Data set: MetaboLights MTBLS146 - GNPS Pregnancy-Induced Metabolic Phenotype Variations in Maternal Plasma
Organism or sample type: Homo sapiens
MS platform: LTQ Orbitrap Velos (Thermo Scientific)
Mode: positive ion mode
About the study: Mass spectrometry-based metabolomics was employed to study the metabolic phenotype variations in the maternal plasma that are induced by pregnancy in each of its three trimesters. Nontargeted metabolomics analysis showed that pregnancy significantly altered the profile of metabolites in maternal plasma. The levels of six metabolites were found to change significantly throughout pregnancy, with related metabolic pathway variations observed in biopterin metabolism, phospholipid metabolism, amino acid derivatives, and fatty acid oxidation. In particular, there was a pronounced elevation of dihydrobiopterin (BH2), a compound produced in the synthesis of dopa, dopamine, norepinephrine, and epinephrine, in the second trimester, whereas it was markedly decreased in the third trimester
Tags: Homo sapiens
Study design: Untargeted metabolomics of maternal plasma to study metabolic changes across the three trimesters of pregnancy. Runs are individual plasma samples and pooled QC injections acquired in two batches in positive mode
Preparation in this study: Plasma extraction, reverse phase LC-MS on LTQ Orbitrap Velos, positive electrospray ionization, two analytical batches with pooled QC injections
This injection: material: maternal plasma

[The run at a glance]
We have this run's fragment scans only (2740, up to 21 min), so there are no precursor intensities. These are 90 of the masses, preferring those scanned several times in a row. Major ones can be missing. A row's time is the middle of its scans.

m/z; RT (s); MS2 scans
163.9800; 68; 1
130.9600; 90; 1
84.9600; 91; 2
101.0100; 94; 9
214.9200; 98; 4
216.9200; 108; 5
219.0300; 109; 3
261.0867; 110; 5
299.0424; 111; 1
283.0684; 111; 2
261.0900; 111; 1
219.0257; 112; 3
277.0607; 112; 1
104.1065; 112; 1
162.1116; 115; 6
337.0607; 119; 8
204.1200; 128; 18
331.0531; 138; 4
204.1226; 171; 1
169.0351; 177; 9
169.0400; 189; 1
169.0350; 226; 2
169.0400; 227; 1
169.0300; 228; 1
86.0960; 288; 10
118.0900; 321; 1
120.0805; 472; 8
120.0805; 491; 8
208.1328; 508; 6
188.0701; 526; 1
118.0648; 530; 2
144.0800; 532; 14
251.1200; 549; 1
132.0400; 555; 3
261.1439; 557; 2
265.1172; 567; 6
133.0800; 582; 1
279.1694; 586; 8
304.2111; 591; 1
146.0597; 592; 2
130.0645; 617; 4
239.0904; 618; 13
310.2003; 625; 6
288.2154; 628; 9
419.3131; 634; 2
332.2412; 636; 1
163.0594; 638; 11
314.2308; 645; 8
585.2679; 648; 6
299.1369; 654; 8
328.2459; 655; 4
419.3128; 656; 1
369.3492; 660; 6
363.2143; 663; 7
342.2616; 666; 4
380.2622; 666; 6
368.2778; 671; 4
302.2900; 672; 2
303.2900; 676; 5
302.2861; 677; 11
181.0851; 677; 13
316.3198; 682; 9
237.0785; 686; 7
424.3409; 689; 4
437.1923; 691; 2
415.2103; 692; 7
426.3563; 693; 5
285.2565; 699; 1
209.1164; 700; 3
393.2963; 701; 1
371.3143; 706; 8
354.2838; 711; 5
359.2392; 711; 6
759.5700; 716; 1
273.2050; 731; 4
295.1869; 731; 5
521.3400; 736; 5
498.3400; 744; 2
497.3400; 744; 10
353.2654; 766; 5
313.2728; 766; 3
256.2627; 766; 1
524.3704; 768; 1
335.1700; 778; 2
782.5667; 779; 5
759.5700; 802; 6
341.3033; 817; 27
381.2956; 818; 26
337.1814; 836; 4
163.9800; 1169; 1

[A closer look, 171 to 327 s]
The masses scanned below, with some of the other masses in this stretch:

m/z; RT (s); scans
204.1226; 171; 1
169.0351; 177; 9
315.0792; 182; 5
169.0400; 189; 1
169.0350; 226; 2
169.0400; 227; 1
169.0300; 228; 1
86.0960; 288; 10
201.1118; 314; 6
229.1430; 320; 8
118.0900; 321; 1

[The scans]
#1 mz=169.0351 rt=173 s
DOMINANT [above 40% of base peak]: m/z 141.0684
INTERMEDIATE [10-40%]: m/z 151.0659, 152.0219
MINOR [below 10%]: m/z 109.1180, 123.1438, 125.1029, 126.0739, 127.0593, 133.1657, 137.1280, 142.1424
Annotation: Best ion formula, uncertain: C5H5N4O3+. This scan alone may not settle the call. Much of the strong signal is not assigned to this ion.

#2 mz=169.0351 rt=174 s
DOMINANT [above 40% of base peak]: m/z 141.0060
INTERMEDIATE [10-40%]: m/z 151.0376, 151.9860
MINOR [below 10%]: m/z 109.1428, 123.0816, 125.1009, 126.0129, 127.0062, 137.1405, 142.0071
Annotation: Best ion formula, uncertain: C5H5N4O3+. This scan alone may not settle the call. Much of the strong signal is not assigned to this ion.

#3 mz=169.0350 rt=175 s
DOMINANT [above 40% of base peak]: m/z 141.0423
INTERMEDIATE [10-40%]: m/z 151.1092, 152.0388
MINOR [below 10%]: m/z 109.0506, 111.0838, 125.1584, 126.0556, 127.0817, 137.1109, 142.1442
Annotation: Best ion formula, uncertain: C5H5N4O3+. This scan alone may not settle the call.

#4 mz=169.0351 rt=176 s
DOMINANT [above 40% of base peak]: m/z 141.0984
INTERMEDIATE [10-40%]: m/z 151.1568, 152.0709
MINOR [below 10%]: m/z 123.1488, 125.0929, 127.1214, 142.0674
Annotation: Best ion formula, uncertain: C5H5N4O3+. This scan alone may not settle the call. Much of the strong signal is not assigned to this ion.

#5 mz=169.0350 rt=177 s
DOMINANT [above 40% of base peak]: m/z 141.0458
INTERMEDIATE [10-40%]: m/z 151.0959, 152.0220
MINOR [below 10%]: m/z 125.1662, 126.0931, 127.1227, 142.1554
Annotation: Best ion formula, uncertain: C5H5N4O3+. This scan alone may not settle the call. Much of the strong signal is not assigned to this ion.

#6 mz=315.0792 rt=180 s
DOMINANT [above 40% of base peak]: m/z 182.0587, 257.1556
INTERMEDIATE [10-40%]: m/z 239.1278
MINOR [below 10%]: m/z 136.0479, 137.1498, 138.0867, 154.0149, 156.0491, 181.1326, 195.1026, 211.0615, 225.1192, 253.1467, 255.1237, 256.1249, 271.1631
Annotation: Best ion formula, uncertain: C10H16N2NaO8+. This scan alone may not settle the call. Much of the strong signal is not assigned to this ion.

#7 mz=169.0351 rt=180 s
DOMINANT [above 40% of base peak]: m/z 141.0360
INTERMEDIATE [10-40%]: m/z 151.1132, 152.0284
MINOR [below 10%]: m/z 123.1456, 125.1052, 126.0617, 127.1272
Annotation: Best ion formula, uncertain: C5H5N4O3+. This scan alone may not settle the call. Much of the strong signal is not assigned to this ion.

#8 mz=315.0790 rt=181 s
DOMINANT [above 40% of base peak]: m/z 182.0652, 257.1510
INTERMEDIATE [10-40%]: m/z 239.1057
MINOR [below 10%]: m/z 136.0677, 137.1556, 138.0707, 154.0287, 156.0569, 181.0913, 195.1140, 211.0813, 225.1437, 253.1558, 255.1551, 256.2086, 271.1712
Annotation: Best ion formula, uncertain: C10H16N2NaO8+. This scan alone may not settle the call. Much of the strong signal is not assigned to this ion.

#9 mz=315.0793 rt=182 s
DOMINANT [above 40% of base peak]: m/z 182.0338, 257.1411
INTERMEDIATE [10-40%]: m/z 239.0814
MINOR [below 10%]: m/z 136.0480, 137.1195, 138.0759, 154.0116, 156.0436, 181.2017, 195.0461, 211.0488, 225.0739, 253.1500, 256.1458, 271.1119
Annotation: Best ion formula, uncertain: C10H16N2NaO8+. This scan alone may not settle the call. Much of the strong signal is not assigned to this ion.

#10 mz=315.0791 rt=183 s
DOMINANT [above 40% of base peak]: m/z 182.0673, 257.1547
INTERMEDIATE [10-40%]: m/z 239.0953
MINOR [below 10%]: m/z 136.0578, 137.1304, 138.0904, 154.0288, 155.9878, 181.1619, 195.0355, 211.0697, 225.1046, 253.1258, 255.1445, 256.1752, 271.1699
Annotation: Best ion formula, uncertain: C10H16N2NaO8+. This scan alone may not settle the call. Much of the strong signal is not assigned to this ion.

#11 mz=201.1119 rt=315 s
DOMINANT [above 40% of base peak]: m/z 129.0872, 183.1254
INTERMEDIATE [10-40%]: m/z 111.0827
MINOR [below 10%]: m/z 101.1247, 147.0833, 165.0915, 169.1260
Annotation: Best ion formula, uncertain: C10H17O4+. This scan alone may not settle the call. Much of the strong signal is not assigned to this ion.

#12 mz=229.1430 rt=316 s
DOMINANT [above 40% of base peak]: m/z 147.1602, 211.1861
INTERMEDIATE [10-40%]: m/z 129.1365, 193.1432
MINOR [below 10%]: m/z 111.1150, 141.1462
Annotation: Best ion formula, uncertain: C12H21O4+. This scan alone may not settle the call. Much of the strong signal is not assigned to this ion.

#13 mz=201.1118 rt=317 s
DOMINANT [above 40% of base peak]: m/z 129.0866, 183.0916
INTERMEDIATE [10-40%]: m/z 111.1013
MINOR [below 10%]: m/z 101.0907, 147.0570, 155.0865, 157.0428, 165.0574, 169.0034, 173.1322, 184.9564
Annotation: Best ion formula, uncertain: C10H17O4+. This scan alone may not settle the call. Much of the strong signal is not assigned to this ion.

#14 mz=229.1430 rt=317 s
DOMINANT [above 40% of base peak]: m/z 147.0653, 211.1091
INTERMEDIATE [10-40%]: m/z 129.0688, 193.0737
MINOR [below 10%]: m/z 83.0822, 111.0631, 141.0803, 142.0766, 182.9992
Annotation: Composition C12H21O4+; not identified further. This scan alone may not settle the call. Much of the strong signal is not assigned to this ion.

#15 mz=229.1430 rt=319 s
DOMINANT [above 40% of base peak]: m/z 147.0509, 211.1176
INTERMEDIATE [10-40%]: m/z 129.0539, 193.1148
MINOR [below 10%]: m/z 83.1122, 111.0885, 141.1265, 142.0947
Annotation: Best ion formula, uncertain: C12H21O4+. This scan alone may not settle the call. Much of the strong signal is not assigned to this ion.

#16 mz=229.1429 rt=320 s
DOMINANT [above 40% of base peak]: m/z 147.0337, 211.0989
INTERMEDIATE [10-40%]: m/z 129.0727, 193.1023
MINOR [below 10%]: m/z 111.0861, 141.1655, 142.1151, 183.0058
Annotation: Composition C12H21O4+; not identified further. This scan alone may not settle the call. Much of the strong signal is not assigned to this ion.

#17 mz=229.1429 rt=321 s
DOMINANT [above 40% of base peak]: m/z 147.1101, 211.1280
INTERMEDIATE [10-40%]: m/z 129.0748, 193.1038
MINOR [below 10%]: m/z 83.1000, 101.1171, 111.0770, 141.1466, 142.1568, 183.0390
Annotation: Best ion formula, uncertain: C12H21O4+. This scan alone may not settle the call. Much of the strong signal is not assigned to this ion.

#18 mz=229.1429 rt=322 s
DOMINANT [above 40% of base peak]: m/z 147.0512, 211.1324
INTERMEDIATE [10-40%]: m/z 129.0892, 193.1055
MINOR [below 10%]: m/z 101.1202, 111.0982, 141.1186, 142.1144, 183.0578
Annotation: Best ion formula, uncertain: C12H21O4+. This scan alone may not settle the call.
Peaks: 211.1324 = C12H19O3+ (H2O lost)

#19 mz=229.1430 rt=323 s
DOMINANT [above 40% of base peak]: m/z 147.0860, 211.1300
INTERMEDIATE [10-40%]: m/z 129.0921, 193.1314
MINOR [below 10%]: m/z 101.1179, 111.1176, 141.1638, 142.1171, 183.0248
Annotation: Best ion formula, uncertain: C12H21O4+.

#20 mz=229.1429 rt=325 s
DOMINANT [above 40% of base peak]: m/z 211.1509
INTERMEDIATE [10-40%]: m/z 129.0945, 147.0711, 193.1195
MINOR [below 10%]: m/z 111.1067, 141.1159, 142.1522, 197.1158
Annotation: Best ion formula, uncertain: C12H21O4+. This scan alone may not settle the call. Much of the strong signal is not assigned to this ion.

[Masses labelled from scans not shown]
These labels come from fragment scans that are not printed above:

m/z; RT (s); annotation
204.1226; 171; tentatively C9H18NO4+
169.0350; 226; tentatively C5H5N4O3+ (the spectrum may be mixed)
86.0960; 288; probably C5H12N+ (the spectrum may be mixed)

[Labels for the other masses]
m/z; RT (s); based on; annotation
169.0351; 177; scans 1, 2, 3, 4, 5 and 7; tentatively C5H5N4O3+ (the spectrum may be mixed)
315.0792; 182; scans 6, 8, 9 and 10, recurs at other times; tentatively C10H16N2NaO8+ (the spectrum may be mixed) (perhaps background, or a peak's tail)
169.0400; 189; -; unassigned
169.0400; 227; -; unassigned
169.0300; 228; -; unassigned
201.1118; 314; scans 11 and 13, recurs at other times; tentatively C10H17O4+ (the spectrum may be mixed) (perhaps background, or a peak's tail)
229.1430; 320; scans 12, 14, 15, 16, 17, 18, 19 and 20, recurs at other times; tentatively C12H21O4+ (the spectrum may be mixed) (perhaps background, or a peak's tail)
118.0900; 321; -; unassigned